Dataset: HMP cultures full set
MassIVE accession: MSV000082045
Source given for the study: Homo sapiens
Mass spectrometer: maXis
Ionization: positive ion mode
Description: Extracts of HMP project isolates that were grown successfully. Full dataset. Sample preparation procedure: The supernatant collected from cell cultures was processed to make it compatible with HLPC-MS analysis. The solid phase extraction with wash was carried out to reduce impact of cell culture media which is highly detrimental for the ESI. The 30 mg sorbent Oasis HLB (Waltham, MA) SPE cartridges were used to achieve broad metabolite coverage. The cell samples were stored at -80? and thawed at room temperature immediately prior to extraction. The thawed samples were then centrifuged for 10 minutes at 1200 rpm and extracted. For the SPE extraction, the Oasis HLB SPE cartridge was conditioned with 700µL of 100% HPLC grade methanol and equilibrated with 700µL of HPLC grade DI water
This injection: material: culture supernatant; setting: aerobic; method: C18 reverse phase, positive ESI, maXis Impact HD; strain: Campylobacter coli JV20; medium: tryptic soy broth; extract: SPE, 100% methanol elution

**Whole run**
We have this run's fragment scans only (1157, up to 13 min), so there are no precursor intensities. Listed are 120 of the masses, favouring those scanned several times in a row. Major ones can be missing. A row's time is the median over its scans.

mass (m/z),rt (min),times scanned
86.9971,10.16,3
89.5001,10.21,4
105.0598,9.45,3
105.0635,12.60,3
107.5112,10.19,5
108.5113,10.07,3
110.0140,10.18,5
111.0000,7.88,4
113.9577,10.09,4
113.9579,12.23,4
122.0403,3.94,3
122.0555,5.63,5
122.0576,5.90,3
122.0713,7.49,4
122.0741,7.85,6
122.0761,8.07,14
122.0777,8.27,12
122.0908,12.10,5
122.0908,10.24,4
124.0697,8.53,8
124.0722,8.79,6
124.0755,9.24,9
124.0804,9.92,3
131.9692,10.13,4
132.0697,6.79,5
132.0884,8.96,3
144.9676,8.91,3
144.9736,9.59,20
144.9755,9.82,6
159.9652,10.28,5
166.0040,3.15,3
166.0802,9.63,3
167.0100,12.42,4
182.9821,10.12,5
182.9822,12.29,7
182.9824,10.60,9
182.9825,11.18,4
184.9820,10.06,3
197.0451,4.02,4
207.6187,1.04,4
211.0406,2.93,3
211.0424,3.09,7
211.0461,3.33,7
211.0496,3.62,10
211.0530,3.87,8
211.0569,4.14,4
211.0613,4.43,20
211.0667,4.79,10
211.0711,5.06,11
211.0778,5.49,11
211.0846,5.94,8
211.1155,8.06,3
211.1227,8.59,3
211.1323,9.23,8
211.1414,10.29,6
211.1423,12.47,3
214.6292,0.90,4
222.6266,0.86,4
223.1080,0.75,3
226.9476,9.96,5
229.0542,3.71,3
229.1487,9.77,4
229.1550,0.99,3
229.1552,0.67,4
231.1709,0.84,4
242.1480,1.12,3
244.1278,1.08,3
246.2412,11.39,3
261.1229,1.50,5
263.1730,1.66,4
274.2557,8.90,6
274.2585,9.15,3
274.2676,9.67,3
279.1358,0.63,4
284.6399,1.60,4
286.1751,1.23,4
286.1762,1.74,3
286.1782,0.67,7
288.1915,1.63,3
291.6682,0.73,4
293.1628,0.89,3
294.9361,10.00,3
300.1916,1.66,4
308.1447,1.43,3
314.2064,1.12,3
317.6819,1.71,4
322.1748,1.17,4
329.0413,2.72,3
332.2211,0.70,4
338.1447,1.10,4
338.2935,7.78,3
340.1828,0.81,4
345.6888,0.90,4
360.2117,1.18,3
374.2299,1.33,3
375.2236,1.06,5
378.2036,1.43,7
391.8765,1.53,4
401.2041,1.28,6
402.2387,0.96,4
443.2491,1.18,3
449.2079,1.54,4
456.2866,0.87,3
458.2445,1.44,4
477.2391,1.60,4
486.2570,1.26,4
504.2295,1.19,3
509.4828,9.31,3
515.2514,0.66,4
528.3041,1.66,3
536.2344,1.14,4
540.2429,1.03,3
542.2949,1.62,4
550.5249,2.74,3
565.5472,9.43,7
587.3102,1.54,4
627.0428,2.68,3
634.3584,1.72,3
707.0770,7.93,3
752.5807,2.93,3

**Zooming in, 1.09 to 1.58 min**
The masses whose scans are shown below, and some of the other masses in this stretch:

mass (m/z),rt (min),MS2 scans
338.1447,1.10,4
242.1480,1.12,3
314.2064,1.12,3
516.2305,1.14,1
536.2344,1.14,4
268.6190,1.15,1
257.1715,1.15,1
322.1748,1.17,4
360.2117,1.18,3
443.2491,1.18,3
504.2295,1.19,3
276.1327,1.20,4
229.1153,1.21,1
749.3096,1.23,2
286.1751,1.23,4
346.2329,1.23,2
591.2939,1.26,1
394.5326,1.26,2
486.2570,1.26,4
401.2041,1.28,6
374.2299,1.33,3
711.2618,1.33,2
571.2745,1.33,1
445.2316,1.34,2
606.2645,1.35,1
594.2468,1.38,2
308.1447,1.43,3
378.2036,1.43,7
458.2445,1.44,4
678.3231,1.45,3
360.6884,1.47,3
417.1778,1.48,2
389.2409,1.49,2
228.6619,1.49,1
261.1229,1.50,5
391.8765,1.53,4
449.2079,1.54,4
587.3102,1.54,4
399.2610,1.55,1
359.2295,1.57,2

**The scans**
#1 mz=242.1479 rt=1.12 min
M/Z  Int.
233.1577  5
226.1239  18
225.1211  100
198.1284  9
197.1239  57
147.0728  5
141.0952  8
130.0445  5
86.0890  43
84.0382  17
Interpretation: Ion C11H20N3O3+, likely [M+H]+ of C11H19N3O3; structure open. Much of the strong signal is not assigned to this ion.

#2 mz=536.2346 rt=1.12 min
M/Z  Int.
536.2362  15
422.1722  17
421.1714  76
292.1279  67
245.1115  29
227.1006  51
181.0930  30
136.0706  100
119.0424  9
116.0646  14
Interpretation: Ion C24H34N5O9+, likely [M+H]+ of C24H33N5O9; structure open.
Candidates for C24H33N5O9 [M+H]+, with the chance of each:
23% NC(=O)CCC(NC(=O)C(N)Cc1ccc(O)cc1)C(=O)NC(CCC(=O)O)C(=O)N1CCCC1C(=O)O (in silico)
77% other
Annotated peaks:
136.0706 = C3H10N3O3+
181.0930 = C4H13N4O4+
245.1115 = C10H17N2O5+
292.1279 = C14H18N3O4+
421.1714 = C19H25N4O7+ loss of C5H9NO2
536.2362 = precursor

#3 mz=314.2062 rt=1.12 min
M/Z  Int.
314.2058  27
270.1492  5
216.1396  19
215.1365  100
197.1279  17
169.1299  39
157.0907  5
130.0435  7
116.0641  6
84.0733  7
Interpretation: The ion is C15H28N3O4+. A better scan would help confirm this. Much of the strong signal is not assigned to this ion.

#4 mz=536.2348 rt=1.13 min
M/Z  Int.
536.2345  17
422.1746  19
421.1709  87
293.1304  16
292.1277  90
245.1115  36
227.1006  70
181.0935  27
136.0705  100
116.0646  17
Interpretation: Ion C24H34N5O9+, likely [M+H]+ of C24H33N5O9; structure open.
Candidates for C24H33N5O9 [M+H]+, with the chance of each:
23% NC(=O)CCC(NC(=O)C(N)Cc1ccc(O)cc1)C(=O)NC(CCC(=O)O)C(=O)N1CCCC1C(=O)O (in silico)
77% other
Annotated peaks:
136.0705 = C3H10N3O3+
181.0935 = C4H13N4O4+
245.1115 = C10H17N2O5+
292.1277 = C14H18N3O4+
421.1709 = C19H25N4O7+ loss of C5H9NO2
536.2345 = precursor

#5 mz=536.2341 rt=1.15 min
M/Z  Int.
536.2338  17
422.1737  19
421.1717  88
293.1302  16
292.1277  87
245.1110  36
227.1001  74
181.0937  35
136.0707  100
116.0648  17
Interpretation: Ion C24H34N5O9+, likely [M+H]+ of C24H33N5O9; structure open.
Candidates for C24H33N5O9 [M+H]+, with the chance of each:
23% NC(=O)CCC(NC(=O)C(N)Cc1ccc(O)cc1)C(=O)NC(CCC(=O)O)C(=O)N1CCCC1C(=O)O (in silico)
77% other
Annotated peaks:
136.0707 = C3H10N3O3+
292.1277 = C14H18N3O4+
421.1717 = C19H25N4O7+ loss of C5H9NO2
536.2338 = precursor

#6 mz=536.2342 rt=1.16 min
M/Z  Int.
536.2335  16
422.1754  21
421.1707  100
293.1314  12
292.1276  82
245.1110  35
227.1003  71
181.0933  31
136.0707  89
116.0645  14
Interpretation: Ion C24H34N5O9+, likely [M+H]+ of C24H33N5O9; structure open.
Candidates for C24H33N5O9 [M+H]+, with the chance of each:
23% NC(=O)CCC(NC(=O)C(N)Cc1ccc(O)cc1)C(=O)NC(CCC(=O)O)C(=O)N1CCCC1C(=O)O (in silico)
77% other
Annotated peaks:
136.0707 = C3H10N3O3+
181.0933 = C4H13N4O4+
292.1276 = C14H18N3O4+
421.1707 = C19H25N4O7+ loss of C5H9NO2
536.2335 = precursor

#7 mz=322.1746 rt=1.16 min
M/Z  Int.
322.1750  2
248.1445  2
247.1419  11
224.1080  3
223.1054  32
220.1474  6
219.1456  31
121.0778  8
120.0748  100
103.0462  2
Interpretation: The ion is C16H24N3O4+. A better scan would help confirm this. Much of the strong signal is not assigned to this ion.

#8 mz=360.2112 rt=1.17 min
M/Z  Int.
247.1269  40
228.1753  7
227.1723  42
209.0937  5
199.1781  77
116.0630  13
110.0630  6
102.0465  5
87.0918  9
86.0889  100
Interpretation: Ion C16H30N3O6+, likely [M+H]+ of C16H29N3O6; structure open.

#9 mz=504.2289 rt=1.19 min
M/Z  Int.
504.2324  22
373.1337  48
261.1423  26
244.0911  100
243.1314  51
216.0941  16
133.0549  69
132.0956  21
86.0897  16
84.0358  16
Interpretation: Tentative composition C20H34N5O10+.
Annotated peaks:
244.0911 = C9H14N3O5+
373.1337 = C14H21N4O8+ loss of C6H13NO2
504.2324 = precursor

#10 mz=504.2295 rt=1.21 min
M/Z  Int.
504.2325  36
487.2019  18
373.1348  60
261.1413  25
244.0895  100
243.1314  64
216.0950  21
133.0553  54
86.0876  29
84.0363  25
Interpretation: Tentative composition C20H34N5O10+.
Annotated peaks:
373.1348 = C14H21N4O8+ loss of C6H13NO2
487.2019 = C20H31N4O10+ loss of NH3
504.2325 = precursor

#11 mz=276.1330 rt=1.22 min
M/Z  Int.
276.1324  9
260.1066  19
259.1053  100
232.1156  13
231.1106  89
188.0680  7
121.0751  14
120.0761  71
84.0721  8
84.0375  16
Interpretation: Tentative composition C14H18N3O3+.
Candidates for C14H17N3O3 [M+H]+, with the chance of each:
45% Cyclo(S-Phe-S-Gln), NC(=O)CCC1NC(=O)C(Cc2ccccc2)NC1=O
55% other
Annotated peaks:
120.0761 = C3H10N3O2+ loss of C11H8O
121.0751 = C7H9N2+ loss of C7H9NO3
231.1106 = C13H15N2O2+ loss of CH3NO
259.1053 = C14H15N2O3+ loss of NH3
276.1324 = precursor

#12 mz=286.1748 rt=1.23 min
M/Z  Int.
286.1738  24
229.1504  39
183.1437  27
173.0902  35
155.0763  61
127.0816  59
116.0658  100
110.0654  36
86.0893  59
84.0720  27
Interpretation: Tentative composition C13H24N3O4+. A better scan would help confirm this. Much of the strong signal is not assigned to this ion.

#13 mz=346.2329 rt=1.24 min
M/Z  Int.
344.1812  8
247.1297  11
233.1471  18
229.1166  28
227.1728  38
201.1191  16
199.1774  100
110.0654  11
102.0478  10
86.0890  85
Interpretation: Ion C16H32N3O5+, likely [M+H]+ of C16H31N3O5; structure open.

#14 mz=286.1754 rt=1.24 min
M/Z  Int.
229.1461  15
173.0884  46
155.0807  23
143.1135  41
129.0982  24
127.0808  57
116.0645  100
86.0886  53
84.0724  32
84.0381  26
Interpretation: Tentative composition C13H24N3O4+. A better scan would help confirm this. Much of the strong signal is not assigned to this ion.

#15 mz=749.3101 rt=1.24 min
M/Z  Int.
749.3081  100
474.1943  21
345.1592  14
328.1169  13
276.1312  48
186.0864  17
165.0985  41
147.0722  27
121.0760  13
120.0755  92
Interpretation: Ion C32H45N8O13+, likely [M+H]+ of C32H44N8O13; structure open.
Candidates, with the chance of each:
17% C=C(NC(=O)C(CCC(N)=O)NC(=O)C(N)Cc1ccccc1)C(=O)NC(CCC(=O)O)C(=O)NC(CCC(=O)O)C(=O)NC(CCC(N)=O)C(=O)O as [M+H]+ (in silico)
7% NC(=O)CCC(NC(=O)C(CCC(=O)O)NC(=O)C(CCC(=O)O)NC(=O)C(CO)NC(=O)C(CCC(N)=O)NC(=O)C(N)Cc1ccccc1)C(=O)O as [M+H-H2O]+
76% other
Annotated peaks:
120.0755 = C3H10N3O2+
165.0985 = C4H13N4O3+
186.0864 = C7H12N3O3+
749.3081 = precursor

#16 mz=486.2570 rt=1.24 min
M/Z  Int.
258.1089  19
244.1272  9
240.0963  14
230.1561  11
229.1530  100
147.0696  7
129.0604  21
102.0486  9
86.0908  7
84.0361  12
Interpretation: Tentative composition C21H36N5O8+.
Annotated peaks:
229.1530 = C11H21N2O3+
240.0963 = C10H14N3O4+
244.1272 = C10H18N3O4+

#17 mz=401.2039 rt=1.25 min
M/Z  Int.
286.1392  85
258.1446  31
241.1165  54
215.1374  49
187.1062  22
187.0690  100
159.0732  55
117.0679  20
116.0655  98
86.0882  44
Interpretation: Tentative composition C17H29N4O7+.

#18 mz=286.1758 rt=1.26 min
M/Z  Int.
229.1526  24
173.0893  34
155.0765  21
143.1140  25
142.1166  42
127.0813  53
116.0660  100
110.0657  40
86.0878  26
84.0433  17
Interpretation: Ion C13H24N3O4+, likely [M+H]+ of C13H23N3O4; structure open. Much of the strong signal is not assigned to this ion.

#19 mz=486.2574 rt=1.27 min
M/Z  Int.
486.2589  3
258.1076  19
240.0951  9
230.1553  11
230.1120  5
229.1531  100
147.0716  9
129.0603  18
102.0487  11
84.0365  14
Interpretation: Tentative composition C21H36N5O8+.
Annotated peaks:
229.1531 = C11H21N2O3+
230.1120 = C9H16N3O4+
258.1076 = C10H16N3O5+
486.2589 = precursor

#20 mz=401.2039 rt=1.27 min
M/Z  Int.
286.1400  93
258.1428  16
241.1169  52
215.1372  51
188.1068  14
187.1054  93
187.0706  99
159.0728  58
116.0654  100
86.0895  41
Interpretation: Ion C17H29N4O7+, likely [M+H]+ of C17H28N4O7; structure open. Likely class: Carboxylic acids and derivatives.
Annotated peaks:
187.0706 = C7H11N2O4+
215.1372 = C10H19N2O3+ loss of C7H10N2O4
241.1169 = C11H17N2O4+ loss of C6H12N2O3
258.1428 = C11H20N3O4+ loss of C6H9NO3
286.1400 = C12H20N3O5+ loss of C5H9NO2

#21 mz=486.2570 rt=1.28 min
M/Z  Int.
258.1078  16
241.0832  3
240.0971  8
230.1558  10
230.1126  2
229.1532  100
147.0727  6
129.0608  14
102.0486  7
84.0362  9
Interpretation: Tentative composition C21H36N5O8+.
Annotated peaks:
229.1532 = C11H21N2O3+
240.0971 = C10H14N3O4+
258.1078 = C10H16N3O5+

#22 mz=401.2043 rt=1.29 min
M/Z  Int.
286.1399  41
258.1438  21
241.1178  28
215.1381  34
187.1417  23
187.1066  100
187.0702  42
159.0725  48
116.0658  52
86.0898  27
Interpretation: Ion C17H29N4O7+, likely [M+H]+ of C17H28N4O7; structure open. A better scan would help confirm this.
Annotated peaks:
187.0702 = C7H11N2O4+
187.1066 = C8H15N2O3+
215.1381 = C10H19N2O3+ loss of C7H10N2O4
241.1178 = C11H17N2O4+ loss of C6H12N2O3
258.1438 = C11H20N3O4+ loss of C6H9NO3
286.1399 = C12H20N3O5+ loss of C5H9NO2

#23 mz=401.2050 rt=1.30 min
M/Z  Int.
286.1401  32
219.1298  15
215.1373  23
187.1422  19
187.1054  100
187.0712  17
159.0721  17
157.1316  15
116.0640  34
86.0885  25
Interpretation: The ion is C17H29N4O7+. A better scan would help confirm this.

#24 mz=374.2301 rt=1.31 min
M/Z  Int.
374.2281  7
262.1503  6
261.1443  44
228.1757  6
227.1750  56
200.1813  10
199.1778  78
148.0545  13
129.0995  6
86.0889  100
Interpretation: Ion C17H32N3O6+, likely [M+H]+ of C17H31N3O6; structure open. Much of the strong signal is not assigned to this ion.

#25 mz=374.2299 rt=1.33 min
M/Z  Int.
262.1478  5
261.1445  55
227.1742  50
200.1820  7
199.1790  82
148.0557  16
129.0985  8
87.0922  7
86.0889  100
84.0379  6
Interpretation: Ion C17H32N3O6+, likely [M+H]+ of C17H31N3O6; structure open.
Candidates for C17H31N3O6 [M+H]+, with the chance of each:
11% Leu-Leu-Glu, CC(C)CC(N)C(=O)NC(CC(C)C)C(=O)NC(CCC(=O)O)C(=O)O
8% Ile-Leu-Glu, CCC(C)C(N)C(=O)NC(CC(C)C)C(=O)NC(CCC(=O)O)C(=O)O
4% Leu-Ile-Glu, CCC(C)C(NC(=O)C(N)CC(C)C)C(=O)NC(CCC(=O)O)C(=O)O
4% Ile-Ile-Glu, CCC(C)C(N)C(=O)NC(C(=O)NC(CCC(=O)O)C(=O)O)C(C)CC
73% other
Annotated peaks:
199.1790 = C11H23N2O+ loss of C6H9NO5
227.1742 = C12H23N2O2+ loss of C5H9NO4
261.1445 = C11H21N2O5+ loss of C6H11NO

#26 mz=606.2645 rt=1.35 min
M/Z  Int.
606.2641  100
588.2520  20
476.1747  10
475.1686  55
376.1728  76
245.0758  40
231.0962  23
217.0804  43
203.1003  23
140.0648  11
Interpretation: Ion C24H40N5O13+, likely [M+H]+ of C24H39N5O13; structure open.
Annotated peaks:
217.0804 = C8H13N2O5+
231.0962 = C9H15N2O5+
245.0758 = C9H13N2O6+
588.2520 = C24H38N5O12+ loss of H2O
606.2641 = precursor

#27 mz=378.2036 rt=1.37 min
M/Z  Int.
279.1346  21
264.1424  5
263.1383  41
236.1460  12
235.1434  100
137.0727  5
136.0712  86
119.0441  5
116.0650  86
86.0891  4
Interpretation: Ion C19H28N3O5+, likely [M+H]+ of C19H27N3O5; structure open. Likely class: Carboxylic acids and derivatives.
Candidates for C19H27N3O5 [M+H]+, with the chance of each:
15% Tyr-Val-Pro, CC(C)C(NC(=O)C(N)Cc1ccc(O)cc1)C(=O)N1CCCC1C(=O)O
7% Val-Tyr-Pro, CC(C)C(N)C(=O)NC(Cc1ccc(O)cc1)C(=O)N1CCCC1C(=O)O
78% other
Annotated peaks:
119.0441 = C3H7N2O3+
136.0712 = C3H10N3O3+
235.1434 = C13H19N2O2+ loss of C6H9NO3
263.1383 = C14H19N2O3+ loss of C5H9NO2
279.1346 = C14H19N2O4+ loss of C5H9NO

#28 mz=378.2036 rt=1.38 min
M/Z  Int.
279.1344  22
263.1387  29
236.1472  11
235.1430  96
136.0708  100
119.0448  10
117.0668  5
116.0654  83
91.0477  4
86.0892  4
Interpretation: Ion C19H28N3O5+, likely [M+H]+ of C19H27N3O5; structure open. Likely class: Carboxylic acids and derivatives.
Candidates for C19H27N3O5 [M+H]+, with the chance of each:
15% Tyr-Val-Pro, CC(C)C(NC(=O)C(N)Cc1ccc(O)cc1)C(=O)N1CCCC1C(=O)O
7% Val-Tyr-Pro, CC(C)C(N)C(=O)NC(Cc1ccc(O)cc1)C(=O)N1CCCC1C(=O)O
78% other
Annotated peaks:
119.0448 = C3H7N2O3+
136.0708 = C3H10N3O3+
235.1430 = C13H19N2O2+ loss of C6H9NO3
263.1387 = C14H19N2O3+ loss of C5H9NO2
279.1344 = C14H19N2O4+ loss of C5H9NO

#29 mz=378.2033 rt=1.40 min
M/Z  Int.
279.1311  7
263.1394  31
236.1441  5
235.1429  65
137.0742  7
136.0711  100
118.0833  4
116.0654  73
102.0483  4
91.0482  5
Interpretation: Ion C19H28N3O5+, likely [M+H]+ of C19H27N3O5; structure open. Likely class: Carboxylic acids and derivatives.
Candidates for C19H27N3O5 [M+H]+, with the chance of each:
15% Tyr-Val-Pro, CC(C)C(NC(=O)C(N)Cc1ccc(O)cc1)C(=O)N1CCCC1C(=O)O
7% Val-Tyr-Pro, CC(C)C(N)C(=O)NC(Cc1ccc(O)cc1)C(=O)N1CCCC1C(=O)O
78% other
Annotated peaks:
136.0711 = C3H10N3O3+
235.1429 = C13H19N2O2+ loss of C6H9NO3
263.1394 = C14H19N2O3+ loss of C5H9NO2
279.1311 = C14H19N2O4+ loss of C5H9NO

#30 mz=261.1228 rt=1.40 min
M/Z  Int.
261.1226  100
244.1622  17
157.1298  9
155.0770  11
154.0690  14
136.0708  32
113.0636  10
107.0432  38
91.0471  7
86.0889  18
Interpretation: Ion C14H17N2O3+, likely [M+H]+ of C14H16N2O3; structure open. Much of the strong signal is not assigned to this ion.

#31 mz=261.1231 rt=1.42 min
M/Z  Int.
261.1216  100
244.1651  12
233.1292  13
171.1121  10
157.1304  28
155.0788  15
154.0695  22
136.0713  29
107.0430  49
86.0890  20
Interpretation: Tentative composition C14H17N2O3+. Much of the strong signal is not assigned to this ion.

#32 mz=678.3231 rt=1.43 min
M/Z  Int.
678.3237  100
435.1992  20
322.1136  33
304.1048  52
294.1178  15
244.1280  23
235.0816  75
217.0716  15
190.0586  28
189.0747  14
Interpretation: Tentative composition C29H44N9O10+.
Annotated peaks:
189.0747 = C8H13O5+
678.3237 = precursor

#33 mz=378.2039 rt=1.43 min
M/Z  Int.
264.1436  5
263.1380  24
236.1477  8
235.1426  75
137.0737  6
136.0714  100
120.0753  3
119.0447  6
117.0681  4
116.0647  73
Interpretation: Ion C19H28N3O5+, likely [M+H]+ of C19H27N3O5; structure open. Likely class: Carboxylic acids and derivatives.
Candidates for C19H27N3O5 [M+H]+, with the chance of each:
15% Tyr-Val-Pro, CC(C)C(NC(=O)C(N)Cc1ccc(O)cc1)C(=O)N1CCCC1C(=O)O
7% Val-Tyr-Pro, CC(C)C(N)C(=O)NC(Cc1ccc(O)cc1)C(=O)N1CCCC1C(=O)O
78% other
Annotated peaks:
119.0447 = C3H7N2O3+
136.0714 = C3H10N3O3+
235.1426 = C13H19N2O2+ loss of C6H9NO3
263.1380 = C14H19N2O3+ loss of C5H9NO2

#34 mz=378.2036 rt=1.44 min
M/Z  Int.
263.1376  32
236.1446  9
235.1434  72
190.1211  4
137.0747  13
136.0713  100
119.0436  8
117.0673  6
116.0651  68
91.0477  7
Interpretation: Ion C19H28N3O5+, likely [M+H]+ of C19H27N3O5; structure open. Likely class: Carboxylic acids and derivatives.
Candidates for C19H27N3O5 [M+H]+, with the chance of each:
15% Tyr-Val-Pro, CC(C)C(NC(=O)C(N)Cc1ccc(O)cc1)C(=O)N1CCCC1C(=O)O
7% Val-Tyr-Pro, CC(C)C(N)C(=O)NC(Cc1ccc(O)cc1)C(=O)N1CCCC1C(=O)O
78% other
Annotated peaks:
119.0436 = C3H7N2O3+
136.0713 = C3H10N3O3+
190.1211 = C12H16NO+ loss of C7H12N2O4
235.1434 = C13H19N2O2+ loss of C6H9NO3
263.1376 = C14H19N2O3+ loss of C5H9NO2

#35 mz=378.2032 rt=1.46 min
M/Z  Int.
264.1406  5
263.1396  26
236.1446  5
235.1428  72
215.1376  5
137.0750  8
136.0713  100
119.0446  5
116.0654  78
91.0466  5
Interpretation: Ion C19H28N3O5+, likely [M+H]+ of C19H27N3O5; structure open. Likely class: Carboxylic acids and derivatives.
Candidates for C19H27N3O5 [M+H]+, with the chance of each:
15% Tyr-Val-Pro, CC(C)C(NC(=O)C(N)Cc1ccc(O)cc1)C(=O)N1CCCC1C(=O)O
7% Val-Tyr-Pro, CC(C)C(N)C(=O)NC(Cc1ccc(O)cc1)C(=O)N1CCCC1C(=O)O
78% other
Annotated peaks:
119.0446 = C3H7N2O3+
136.0713 = C3H10N3O3+
215.1376 = C10H19N2O3+ loss of C9H9NO2
235.1428 = C13H19N2O2+ loss of C6H9NO3
263.1396 = C14H19N2O3+ loss of C5H9NO2

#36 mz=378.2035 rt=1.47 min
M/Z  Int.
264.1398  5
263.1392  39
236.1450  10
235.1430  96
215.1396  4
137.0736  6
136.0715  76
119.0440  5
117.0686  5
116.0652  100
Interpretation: Ion C19H28N3O5+, likely [M+H]+ of C19H27N3O5; structure open. Likely class: Carboxylic acids and derivatives.
Candidates for C19H27N3O5 [M+H]+, with the chance of each:
15% Tyr-Val-Pro, CC(C)C(NC(=O)C(N)Cc1ccc(O)cc1)C(=O)N1CCCC1C(=O)O
7% Val-Tyr-Pro, CC(C)C(N)C(=O)NC(Cc1ccc(O)cc1)C(=O)N1CCCC1C(=O)O
78% other
Annotated peaks:
119.0440 = C3H7N2O3+
136.0715 = C3H10N3O3+
215.1396 = C10H19N2O3+ loss of C9H9NO2
235.1430 = C13H19N2O2+ loss of C6H9NO3
263.1392 = C14H19N2O3+ loss of C5H9NO2

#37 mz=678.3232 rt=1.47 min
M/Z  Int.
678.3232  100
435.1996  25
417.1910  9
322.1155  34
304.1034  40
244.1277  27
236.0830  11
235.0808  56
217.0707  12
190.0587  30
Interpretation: Tentative composition C29H44N9O10+.
Annotated peaks:
244.1277 = C10H18N3O4+
678.3232 = precursor

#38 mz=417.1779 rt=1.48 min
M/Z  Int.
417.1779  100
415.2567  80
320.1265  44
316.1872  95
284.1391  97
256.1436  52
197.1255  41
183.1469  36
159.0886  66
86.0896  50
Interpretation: Likely O=C(O)CC(NC(=O)C(Cc1c[nH]c2ccccc12)NC(=O)C1CCCN1)C(=O)O or a close isomer (C20H24N4O6, [M+H]+).
Annotated peaks:
256.1436 = C15H18N3O+ loss of C5H7NO5
284.1391 = C16H18N3O2+ loss of C4H7NO4
316.1872 = C17H24N4O2+•
417.1779 = precursor

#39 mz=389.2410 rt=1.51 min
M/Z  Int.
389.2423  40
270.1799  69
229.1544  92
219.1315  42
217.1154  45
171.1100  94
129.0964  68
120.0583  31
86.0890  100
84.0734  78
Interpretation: Tentative composition C17H33N4O6+. A better scan would help confirm this.

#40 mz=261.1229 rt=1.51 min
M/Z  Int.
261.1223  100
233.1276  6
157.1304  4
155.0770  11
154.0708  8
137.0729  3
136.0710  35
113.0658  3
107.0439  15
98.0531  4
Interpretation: The ion is C14H17N2O3+. A better scan would help confirm this.

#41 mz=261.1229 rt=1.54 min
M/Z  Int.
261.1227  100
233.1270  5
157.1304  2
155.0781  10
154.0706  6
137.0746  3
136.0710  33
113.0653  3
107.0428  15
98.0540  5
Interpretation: Tentative composition C14H17N2O3+. A better scan would help confirm this.

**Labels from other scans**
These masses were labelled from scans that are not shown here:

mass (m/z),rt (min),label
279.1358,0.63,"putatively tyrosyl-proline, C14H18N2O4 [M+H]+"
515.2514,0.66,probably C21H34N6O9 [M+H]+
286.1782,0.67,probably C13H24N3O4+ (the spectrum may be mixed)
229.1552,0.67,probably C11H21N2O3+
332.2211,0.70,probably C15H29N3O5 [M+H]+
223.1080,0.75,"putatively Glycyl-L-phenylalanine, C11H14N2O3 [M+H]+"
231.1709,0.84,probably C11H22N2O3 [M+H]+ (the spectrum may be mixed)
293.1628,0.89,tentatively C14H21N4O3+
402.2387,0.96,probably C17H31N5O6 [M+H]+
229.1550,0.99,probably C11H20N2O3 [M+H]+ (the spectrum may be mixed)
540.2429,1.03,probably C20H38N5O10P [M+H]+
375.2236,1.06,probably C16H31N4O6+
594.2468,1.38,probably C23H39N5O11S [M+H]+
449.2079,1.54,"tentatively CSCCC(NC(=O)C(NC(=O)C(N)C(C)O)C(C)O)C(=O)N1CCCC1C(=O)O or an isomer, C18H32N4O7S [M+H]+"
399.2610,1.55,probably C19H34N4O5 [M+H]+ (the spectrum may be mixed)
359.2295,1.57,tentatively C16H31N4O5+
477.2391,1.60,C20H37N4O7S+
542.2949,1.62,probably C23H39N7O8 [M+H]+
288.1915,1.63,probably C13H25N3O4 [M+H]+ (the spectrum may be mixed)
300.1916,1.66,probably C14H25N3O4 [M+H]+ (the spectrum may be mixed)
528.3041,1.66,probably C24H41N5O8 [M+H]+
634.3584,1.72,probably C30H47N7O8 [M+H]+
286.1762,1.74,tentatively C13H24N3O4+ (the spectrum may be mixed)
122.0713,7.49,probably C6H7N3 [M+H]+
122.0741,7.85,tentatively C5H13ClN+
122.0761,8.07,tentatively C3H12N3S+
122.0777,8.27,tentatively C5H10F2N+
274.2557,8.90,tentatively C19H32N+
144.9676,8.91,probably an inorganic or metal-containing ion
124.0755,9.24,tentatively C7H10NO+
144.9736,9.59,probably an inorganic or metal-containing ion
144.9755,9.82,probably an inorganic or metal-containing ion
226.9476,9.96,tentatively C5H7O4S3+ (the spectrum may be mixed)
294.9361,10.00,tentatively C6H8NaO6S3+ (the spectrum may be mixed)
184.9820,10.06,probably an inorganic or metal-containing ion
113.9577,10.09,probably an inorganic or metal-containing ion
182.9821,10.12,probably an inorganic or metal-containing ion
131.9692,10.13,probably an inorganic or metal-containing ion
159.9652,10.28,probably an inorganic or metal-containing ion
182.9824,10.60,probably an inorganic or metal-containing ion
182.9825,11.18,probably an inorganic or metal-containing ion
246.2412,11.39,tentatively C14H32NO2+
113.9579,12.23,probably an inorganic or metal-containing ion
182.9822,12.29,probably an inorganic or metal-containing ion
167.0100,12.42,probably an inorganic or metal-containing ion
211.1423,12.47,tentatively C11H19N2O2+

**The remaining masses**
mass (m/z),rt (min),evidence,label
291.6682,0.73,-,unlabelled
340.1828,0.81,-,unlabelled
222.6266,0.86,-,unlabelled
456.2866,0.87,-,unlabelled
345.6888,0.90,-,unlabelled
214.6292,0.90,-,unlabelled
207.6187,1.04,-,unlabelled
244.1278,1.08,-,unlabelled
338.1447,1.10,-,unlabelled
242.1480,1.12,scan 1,probably C11H19N3O3 [M+H]+ (the spectrum may be mixed)
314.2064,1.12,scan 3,probably C15H28N3O4+ (the spectrum may be mixed)
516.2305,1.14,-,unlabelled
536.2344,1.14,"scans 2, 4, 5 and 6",probably C24H33N5O9 [M+H]+
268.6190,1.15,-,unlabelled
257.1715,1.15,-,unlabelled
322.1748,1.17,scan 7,probably C16H24N3O4+ (the spectrum may be mixed)
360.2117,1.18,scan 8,probably C16H29N3O6 [M+H]+
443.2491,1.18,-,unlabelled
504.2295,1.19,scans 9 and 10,tentatively C20H34N5O10+
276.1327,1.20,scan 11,tentatively C14H18N3O3+
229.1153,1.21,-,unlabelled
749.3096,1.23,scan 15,probably C32H44N8O13 [M+H]+
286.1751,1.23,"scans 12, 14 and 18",probably C13H23N3O4 [M+H]+ (the spectrum may be mixed)
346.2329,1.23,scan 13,probably C16H31N3O5 [M+H]+
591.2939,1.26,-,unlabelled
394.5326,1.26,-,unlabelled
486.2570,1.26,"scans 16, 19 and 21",tentatively C21H36N5O8+
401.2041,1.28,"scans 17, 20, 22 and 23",probably C17H28N4O7 [M+H]+
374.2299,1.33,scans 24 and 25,probably C17H31N3O6 [M+H]+ (the spectrum may be mixed)
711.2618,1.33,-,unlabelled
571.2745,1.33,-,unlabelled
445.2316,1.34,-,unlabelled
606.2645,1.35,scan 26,probably C24H39N5O13 [M+H]+
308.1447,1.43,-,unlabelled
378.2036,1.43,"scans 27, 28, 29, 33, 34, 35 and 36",probably C19H27N3O5 [M+H]+
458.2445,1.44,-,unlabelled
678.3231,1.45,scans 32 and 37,tentatively C29H44N9O10+
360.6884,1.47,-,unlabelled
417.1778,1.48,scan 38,"likely O=C(O)CC(NC(=O)C(Cc1c[nH]c2ccccc12)NC(=O)C1CCCN1)C(=O)O or an isomer, C20H24N4O6 [M+H]+"
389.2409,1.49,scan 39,tentatively C17H33N4O6+
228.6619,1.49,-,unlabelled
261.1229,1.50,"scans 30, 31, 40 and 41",probably C14H16N2O3 [M+H]+ (the spectrum may be mixed)
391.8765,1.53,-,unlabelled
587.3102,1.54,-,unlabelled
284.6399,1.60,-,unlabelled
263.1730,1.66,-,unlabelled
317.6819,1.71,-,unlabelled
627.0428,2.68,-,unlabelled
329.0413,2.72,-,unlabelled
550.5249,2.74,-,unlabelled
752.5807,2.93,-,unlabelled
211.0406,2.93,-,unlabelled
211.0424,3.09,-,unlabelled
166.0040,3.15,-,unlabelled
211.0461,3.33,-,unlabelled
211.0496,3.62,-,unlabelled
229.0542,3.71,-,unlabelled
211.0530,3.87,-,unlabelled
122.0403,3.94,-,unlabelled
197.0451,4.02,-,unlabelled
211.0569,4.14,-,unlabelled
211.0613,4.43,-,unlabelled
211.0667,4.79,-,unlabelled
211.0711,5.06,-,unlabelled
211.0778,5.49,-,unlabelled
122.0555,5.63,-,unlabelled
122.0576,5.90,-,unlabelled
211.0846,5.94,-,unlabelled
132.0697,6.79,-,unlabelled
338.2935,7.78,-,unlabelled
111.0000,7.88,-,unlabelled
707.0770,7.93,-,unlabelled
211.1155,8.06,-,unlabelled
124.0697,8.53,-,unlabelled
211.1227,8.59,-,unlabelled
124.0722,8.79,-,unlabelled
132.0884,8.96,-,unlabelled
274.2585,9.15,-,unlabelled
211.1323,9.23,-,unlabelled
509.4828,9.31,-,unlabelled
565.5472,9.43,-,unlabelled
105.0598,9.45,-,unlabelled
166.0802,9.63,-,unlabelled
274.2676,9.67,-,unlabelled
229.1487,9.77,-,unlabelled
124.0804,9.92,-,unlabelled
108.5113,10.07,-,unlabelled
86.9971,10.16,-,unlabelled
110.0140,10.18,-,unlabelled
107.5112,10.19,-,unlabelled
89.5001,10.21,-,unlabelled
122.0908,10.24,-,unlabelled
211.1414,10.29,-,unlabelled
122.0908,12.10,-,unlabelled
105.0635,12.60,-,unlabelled